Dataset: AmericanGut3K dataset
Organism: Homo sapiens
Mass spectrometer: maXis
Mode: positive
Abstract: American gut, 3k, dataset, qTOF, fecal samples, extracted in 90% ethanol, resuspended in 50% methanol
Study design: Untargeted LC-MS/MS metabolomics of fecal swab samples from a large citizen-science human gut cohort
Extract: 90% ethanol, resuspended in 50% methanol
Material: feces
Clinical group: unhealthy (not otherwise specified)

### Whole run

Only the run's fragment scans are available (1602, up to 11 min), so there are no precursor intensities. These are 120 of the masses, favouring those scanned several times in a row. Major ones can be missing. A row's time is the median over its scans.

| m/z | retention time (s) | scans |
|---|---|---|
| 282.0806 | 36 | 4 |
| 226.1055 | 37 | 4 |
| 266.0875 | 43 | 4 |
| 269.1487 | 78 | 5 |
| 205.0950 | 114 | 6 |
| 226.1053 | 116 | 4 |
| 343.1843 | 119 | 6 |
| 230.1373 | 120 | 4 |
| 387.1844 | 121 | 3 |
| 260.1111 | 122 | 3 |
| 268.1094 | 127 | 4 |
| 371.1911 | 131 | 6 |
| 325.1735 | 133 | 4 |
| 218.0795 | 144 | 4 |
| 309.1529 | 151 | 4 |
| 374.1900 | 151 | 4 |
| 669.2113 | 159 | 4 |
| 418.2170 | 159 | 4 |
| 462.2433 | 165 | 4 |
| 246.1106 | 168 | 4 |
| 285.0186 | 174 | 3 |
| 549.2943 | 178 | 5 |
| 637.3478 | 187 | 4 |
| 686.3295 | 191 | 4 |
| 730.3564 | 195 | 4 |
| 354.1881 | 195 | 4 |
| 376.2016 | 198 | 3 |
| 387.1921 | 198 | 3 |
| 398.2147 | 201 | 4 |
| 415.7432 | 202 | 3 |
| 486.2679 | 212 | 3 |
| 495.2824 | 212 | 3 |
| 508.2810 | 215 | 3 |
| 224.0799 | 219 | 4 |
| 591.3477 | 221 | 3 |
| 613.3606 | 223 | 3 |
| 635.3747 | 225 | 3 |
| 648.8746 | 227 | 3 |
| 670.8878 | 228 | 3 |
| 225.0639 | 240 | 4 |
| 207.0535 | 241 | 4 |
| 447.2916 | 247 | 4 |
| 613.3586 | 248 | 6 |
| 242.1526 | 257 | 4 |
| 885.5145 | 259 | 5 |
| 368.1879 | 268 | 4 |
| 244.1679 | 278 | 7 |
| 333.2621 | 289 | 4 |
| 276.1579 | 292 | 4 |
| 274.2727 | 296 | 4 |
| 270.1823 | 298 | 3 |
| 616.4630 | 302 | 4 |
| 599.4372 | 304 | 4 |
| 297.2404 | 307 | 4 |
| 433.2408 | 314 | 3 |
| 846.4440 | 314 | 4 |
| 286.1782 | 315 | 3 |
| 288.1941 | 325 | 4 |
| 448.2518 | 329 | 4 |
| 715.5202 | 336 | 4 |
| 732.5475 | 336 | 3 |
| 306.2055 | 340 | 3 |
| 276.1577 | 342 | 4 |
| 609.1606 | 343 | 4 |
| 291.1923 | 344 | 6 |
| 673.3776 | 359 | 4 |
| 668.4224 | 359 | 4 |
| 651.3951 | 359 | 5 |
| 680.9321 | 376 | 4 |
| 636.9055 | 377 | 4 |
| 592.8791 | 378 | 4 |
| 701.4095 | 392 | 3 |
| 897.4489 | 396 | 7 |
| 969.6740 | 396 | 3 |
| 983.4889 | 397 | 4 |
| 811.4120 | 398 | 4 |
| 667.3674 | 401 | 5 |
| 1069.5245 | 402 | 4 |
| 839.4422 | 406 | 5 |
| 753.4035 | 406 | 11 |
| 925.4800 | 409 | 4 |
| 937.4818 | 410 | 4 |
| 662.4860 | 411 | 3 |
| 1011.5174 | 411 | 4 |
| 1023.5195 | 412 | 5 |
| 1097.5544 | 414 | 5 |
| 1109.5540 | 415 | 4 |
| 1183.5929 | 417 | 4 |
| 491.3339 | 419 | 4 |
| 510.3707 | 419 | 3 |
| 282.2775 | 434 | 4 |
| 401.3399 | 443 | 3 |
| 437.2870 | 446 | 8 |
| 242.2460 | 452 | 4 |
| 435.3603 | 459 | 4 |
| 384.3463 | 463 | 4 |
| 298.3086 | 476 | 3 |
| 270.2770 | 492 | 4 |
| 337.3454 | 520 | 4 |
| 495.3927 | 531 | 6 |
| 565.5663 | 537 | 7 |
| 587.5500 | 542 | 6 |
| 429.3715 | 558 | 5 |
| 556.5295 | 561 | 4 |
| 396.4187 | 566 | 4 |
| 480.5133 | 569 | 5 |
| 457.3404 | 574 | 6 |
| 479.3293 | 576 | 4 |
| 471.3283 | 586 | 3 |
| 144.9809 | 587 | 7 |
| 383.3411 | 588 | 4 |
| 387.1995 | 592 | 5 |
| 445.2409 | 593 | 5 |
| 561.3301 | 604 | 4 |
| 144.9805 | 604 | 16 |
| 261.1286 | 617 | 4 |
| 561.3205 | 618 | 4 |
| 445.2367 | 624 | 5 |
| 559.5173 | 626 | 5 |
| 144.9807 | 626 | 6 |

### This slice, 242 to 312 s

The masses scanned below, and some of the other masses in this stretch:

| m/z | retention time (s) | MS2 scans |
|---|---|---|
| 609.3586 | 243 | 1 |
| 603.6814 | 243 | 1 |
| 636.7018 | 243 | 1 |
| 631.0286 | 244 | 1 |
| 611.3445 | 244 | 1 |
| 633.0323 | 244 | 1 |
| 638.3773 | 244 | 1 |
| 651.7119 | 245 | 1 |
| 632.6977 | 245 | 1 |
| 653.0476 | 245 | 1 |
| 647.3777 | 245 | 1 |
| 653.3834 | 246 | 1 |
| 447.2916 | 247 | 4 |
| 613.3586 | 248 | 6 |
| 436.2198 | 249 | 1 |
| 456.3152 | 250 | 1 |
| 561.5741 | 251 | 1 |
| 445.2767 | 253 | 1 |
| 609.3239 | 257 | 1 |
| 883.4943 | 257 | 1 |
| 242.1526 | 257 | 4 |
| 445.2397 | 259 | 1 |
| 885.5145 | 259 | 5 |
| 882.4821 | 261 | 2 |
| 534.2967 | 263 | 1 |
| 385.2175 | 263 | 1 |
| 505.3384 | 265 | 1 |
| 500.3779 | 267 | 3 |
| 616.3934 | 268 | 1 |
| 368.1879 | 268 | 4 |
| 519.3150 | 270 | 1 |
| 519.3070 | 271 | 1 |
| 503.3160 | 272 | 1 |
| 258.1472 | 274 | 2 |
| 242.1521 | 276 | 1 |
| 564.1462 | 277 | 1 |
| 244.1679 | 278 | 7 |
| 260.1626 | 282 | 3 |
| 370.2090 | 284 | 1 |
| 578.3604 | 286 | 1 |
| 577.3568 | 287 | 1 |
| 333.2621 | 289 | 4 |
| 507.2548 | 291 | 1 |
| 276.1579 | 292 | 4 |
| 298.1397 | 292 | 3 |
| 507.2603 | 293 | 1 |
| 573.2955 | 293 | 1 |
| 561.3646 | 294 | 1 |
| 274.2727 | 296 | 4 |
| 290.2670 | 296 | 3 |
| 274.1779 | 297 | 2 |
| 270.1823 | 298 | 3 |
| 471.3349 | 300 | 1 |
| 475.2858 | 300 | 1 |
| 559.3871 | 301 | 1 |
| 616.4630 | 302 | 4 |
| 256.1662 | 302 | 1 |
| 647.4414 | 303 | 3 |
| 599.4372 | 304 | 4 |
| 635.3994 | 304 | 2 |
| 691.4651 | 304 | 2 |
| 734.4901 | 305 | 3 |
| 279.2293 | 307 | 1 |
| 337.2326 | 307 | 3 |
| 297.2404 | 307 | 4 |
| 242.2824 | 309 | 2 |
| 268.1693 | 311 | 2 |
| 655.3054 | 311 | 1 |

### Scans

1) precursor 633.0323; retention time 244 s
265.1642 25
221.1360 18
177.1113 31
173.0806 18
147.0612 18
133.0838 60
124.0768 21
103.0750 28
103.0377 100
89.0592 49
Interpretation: Small ions: 103.0377 C4H7O3+, 89.0592 C4H9O2+. No confident formula. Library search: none.

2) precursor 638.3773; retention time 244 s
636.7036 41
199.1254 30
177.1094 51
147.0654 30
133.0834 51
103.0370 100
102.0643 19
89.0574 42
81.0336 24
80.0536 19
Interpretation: Small ions: 81.0336 C5H5O+. No confident formula. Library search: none.

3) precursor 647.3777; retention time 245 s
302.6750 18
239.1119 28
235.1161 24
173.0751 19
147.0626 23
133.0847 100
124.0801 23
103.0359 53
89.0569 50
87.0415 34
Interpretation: No confident formula. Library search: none.

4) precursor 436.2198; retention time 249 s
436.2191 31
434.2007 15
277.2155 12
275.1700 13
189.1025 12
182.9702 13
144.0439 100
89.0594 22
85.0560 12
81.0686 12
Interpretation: Best ion formula, uncertain: C23H31N3NaO4+.
Peak formulas, by exact mass:
- m/z 144.0439 C9H6NO+
- m/z 189.1025 C11H13N2O+
- m/z 277.2155 C18H29O2+
- m/z 436.2191 C23H31N3NaO4+ precursor

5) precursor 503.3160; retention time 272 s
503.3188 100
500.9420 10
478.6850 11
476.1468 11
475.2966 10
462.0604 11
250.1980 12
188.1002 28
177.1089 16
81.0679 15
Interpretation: No confident formula. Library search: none.

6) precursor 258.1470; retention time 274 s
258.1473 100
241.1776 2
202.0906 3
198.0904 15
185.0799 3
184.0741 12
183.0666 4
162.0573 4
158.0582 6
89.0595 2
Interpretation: Small ions: 89.0595 C4H9O2+. No confident formula. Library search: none.

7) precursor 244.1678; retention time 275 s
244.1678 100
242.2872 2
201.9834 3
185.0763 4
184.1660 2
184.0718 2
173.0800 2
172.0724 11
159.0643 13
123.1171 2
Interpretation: The ion is C16H22NO+. This scan alone may not settle the call.

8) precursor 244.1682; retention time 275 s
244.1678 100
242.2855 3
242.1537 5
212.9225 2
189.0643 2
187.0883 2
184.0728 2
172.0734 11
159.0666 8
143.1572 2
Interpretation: The ion is C16H22NO+. This scan alone may not settle the call.

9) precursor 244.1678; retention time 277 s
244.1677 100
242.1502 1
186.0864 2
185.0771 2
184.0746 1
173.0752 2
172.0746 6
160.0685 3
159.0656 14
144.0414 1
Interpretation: The ion is C16H22NO+. This scan alone may not settle the call.

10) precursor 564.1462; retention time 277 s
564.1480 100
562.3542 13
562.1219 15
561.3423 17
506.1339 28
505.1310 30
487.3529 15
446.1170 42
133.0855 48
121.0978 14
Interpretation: No confident formula. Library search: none.

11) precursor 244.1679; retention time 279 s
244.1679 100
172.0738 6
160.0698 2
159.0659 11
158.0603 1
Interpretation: Best ion formula, uncertain: C16H22NO+. This scan alone may not settle the call.

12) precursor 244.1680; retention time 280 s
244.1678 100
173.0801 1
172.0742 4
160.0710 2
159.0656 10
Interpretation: Best ion formula, uncertain: C16H22NO+. This scan alone may not settle the call.

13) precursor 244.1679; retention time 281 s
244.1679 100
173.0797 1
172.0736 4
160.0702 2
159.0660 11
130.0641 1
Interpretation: Best ion formula, uncertain: C16H22NO+. This scan alone may not settle the call.

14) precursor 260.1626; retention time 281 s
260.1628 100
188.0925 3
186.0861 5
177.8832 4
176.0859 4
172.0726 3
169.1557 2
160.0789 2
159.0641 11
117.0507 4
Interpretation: Best ion formula, uncertain: C16H22NO2+. This scan alone may not settle the call.

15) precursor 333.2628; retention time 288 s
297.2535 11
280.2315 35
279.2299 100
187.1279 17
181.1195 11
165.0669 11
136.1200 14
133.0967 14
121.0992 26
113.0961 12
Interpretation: Best ion formula, uncertain: C18H37O5+.

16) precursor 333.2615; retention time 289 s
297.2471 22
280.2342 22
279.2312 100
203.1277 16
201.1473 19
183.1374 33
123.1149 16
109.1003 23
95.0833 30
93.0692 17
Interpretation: Ion C18H37O5+, likely [M+H]+ of C18H36O5; structure open. This scan alone may not settle the call.
Peak formulas, by exact mass:
- m/z 93.0692 C7H9+
- m/z 109.1003 C8H13+
- m/z 183.1374 C11H19O2+
- m/z 201.1473 C11H21O3+
- m/z 203.1277 C10H19O4+
- m/z 279.2312 C18H31O2+ loss of 3 H2O
Structure candidates for C18H36O5 [M+H]+, most likely first:
- Isophloionolic acid, O=C(O)CCCCCCCC(O)C(O)CCCCCCCCO (11%)
- 9,10,13-trihydroxystearic acid, CCCCCC(O)CCC(O)C(O)CCCCCCCC(=O)O (5%)
- 9,10,12-trihydroxyoctadecanoic acid, CCCCCCC(O)CC(O)C(O)CCCCCCCC(=O)O (3%)
- none of these (81%)

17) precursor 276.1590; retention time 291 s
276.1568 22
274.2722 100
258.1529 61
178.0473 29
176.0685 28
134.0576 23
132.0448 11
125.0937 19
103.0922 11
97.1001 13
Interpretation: Ion C16H22NO3+, likely [M+H]+ of C16H21NO3; structure open. Much of the strong signal is not assigned to this ion.

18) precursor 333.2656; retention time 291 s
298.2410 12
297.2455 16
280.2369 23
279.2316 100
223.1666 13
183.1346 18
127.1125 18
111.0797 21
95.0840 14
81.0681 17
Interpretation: The ion is C18H37O5+. This scan alone may not settle the call.
Peak formulas, by exact mass:
- m/z 111.0797 C7H11O+
- m/z 127.1125 C8H15O+
- m/z 279.2316 C18H31O2+ loss of 3 H2O
Structure candidates for C18H36O5 [M+H]+, most likely first:
- Isophloionolic acid, O=C(O)CCCCCCCC(O)C(O)CCCCCCCCO (6%)
- 9,10,12-trihydroxyoctadecanoic acid, CCCCCCC(O)CC(O)C(O)CCCCCCCC(=O)O (4%)
- 9,10,13-trihydroxystearic acid, CCCCCC(O)CCC(O)C(O)CCCCCCCC(=O)O (4%)
- none of these (86%)

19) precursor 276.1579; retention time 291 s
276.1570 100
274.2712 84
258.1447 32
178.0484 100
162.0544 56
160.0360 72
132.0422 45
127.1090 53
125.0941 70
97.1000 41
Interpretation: The ion is C16H22NO3+. This scan alone may not settle the call.

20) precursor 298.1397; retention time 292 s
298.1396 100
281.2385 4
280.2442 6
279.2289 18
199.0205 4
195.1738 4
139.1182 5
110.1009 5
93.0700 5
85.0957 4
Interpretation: Comes out with scan 17, and the two masses fit one molecule, C16H21NO3, as [M+H]+ there and [M+Na]+ here. The ion is then C16H21NNaO3+.

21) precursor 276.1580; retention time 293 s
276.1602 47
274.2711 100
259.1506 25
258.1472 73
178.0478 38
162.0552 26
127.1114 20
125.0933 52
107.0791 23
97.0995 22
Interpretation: Best ion formula, uncertain: C16H22NO3+. This scan alone may not settle the call. Much of the strong signal is not assigned to this ion.

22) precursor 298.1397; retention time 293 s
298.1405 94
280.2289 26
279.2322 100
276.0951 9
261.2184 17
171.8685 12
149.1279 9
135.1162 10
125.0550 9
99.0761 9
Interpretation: Elutes with scan 17, and together they fit one molecule, C16H21NO3, as [M+H]+ there and [M+Na]+ here. That would make the ion C16H21NNaO3+.

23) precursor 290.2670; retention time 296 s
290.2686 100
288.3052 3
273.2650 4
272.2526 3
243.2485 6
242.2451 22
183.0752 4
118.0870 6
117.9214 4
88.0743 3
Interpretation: The ion is C16H36NO3+. This scan alone may not settle the call.

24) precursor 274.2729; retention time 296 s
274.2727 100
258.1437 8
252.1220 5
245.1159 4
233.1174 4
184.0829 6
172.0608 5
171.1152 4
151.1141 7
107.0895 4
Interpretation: Best ion formula, uncertain: C16H36NO2+. This scan alone may not settle the call.

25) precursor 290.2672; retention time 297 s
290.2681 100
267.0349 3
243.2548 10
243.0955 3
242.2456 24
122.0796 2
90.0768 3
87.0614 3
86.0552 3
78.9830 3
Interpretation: The ion is C16H36NO3+. This scan alone may not settle the call.

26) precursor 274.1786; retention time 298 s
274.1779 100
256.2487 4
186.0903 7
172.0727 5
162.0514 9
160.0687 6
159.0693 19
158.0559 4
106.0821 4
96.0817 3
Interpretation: The ion is C17H24NO2+. This scan alone may not settle the call.

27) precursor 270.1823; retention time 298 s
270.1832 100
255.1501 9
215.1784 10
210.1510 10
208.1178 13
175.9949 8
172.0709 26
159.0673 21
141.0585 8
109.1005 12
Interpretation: Small ions: 172.0709 C6H10N3O3+, 109.1005 C8H13+. No confident formula. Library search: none.

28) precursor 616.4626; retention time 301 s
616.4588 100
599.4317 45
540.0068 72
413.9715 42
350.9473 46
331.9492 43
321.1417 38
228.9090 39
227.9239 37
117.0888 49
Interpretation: Best ion formula, uncertain: C30H66NO11+. This scan alone may not settle the call. Much of the strong signal is not assigned to this ion.

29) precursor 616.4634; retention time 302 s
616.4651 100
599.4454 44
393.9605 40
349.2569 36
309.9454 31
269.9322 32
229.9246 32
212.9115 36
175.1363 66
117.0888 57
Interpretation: Best ion formula, uncertain: C30H66NO11+. This scan alone may not settle the call. Much of the strong signal is not assigned to this ion.

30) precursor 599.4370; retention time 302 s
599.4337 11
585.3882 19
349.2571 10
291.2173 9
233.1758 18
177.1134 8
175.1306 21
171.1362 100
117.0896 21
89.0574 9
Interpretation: The ion is C30H63O11+. This scan alone may not settle the call. Much of the strong signal is not assigned to this ion.

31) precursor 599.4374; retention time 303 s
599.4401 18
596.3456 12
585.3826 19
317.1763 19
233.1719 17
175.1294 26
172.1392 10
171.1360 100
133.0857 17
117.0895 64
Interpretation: The ion is C30H63O11+. This scan alone may not settle the call. Much of the strong signal is not assigned to this ion.

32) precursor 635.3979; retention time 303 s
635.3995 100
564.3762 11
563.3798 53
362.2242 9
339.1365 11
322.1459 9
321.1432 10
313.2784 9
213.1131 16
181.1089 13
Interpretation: No confident formula. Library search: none.

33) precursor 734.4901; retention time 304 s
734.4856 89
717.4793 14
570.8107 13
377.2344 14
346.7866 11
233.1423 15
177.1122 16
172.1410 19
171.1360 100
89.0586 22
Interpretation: The ion is C34H72NO15+. This scan alone may not settle the call.

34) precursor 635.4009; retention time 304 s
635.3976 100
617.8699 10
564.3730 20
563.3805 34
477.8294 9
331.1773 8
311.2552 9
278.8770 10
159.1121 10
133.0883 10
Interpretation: No confident formula. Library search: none.

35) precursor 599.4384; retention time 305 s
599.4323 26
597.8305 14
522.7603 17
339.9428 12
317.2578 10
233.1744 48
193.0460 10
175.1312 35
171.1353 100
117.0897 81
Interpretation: The ion is C30H63O11+. This scan alone may not settle the call.

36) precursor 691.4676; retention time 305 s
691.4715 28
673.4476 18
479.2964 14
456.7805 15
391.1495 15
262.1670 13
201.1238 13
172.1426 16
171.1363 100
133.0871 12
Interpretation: Best ion formula, uncertain: C32H68NO14+. The selected precursor is its M+1 isotope peak.

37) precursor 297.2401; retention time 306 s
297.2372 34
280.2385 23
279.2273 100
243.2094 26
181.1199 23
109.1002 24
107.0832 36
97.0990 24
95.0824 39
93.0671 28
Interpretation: Small ions: 109.1002 C8H13+. Ranked ion formulas (unconfirmed): C16H34NaO3+, score 0.19. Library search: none.

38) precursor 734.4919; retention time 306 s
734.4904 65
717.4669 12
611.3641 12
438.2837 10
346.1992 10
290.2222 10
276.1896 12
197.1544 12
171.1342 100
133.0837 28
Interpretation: The ion is C34H72NO15+. This scan alone may not settle the call. Much of the strong signal is not assigned to this ion.

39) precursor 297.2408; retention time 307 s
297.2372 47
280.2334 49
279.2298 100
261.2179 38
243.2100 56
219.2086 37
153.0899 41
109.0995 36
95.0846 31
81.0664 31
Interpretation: Best ion formula, uncertain: C18H33O3+.

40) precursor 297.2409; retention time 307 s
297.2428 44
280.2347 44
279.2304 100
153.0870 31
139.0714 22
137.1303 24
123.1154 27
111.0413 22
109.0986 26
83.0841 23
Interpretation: Best ion formula, uncertain: C18H33O3+.

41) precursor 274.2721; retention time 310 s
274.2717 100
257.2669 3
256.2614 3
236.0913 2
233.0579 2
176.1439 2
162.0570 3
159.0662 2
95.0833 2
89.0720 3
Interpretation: Best ion formula, uncertain: C16H36NO2+. This scan alone may not settle the call.

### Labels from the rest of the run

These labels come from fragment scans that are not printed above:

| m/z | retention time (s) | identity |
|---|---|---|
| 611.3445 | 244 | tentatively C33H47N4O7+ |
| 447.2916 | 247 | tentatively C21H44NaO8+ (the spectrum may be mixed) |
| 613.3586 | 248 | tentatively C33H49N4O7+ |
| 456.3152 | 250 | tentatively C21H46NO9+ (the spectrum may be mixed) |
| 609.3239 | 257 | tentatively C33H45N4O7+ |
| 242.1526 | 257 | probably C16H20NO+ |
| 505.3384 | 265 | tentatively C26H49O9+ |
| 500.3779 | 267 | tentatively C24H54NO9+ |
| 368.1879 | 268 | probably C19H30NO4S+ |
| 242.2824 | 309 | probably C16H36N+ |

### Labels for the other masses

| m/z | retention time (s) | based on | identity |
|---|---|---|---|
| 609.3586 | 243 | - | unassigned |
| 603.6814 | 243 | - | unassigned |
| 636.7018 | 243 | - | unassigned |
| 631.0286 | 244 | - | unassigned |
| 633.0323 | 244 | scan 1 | unassigned |
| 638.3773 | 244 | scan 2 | unassigned |
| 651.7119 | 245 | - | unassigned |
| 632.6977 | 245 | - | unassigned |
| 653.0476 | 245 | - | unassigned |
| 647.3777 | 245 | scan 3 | unassigned |
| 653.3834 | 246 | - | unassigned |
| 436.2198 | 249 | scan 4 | tentatively C23H31N3NaO4+ |
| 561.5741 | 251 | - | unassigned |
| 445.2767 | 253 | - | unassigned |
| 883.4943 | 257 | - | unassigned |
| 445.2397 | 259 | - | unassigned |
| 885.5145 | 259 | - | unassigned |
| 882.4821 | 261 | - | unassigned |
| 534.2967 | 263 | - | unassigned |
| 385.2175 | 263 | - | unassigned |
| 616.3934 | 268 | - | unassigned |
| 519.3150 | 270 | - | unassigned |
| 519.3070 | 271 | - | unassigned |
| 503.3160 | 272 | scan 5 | unassigned |
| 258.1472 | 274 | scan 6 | unassigned |
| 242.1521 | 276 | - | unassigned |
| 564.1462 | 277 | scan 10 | unassigned |
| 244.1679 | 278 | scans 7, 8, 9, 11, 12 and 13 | probably C16H22NO+ |
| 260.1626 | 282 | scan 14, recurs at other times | tentatively C16H22NO2+ (perhaps background, or a peak's tail) |
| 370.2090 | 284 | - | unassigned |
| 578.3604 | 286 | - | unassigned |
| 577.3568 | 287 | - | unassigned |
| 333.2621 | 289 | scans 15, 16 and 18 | probably C18H36O5 [M+H]+ |
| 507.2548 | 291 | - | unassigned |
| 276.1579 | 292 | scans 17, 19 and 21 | probably C16H21NO3 [M+H]+ (the spectrum may be mixed) |
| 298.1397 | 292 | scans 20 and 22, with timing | probably [M+Na]+ of the molecule that gives 276.1579 (C16H21NO3) |
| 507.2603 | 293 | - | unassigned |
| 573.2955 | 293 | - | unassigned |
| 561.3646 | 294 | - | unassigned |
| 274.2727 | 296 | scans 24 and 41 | tentatively C16H36NO2+ |
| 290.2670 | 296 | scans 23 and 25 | probably C16H36NO3+ |
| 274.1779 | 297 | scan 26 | probably C17H24NO2+ |
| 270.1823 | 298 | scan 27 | unassigned |
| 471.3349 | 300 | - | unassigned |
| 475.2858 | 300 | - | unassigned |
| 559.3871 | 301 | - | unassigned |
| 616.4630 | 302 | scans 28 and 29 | tentatively C30H66NO11+ (the spectrum may be mixed) |
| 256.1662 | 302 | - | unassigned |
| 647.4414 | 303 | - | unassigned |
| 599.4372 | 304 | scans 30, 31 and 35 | probably C30H63O11+ (the spectrum may be mixed) |
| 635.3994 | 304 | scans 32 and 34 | unassigned |
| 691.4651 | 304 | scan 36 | perhaps an isotope peak of C32H68NO14+ |
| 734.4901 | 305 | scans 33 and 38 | probably C34H72NO15+ |
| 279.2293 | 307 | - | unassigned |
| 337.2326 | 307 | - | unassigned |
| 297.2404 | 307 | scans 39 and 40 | tentatively C18H33O3+ |
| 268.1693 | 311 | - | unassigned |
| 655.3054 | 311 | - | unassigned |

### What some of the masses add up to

- At 292 s, 2 masses probably come from one molecule, C16H21NO3: 276.1579 [M+H]+ and 298.1397 [M+Na]+.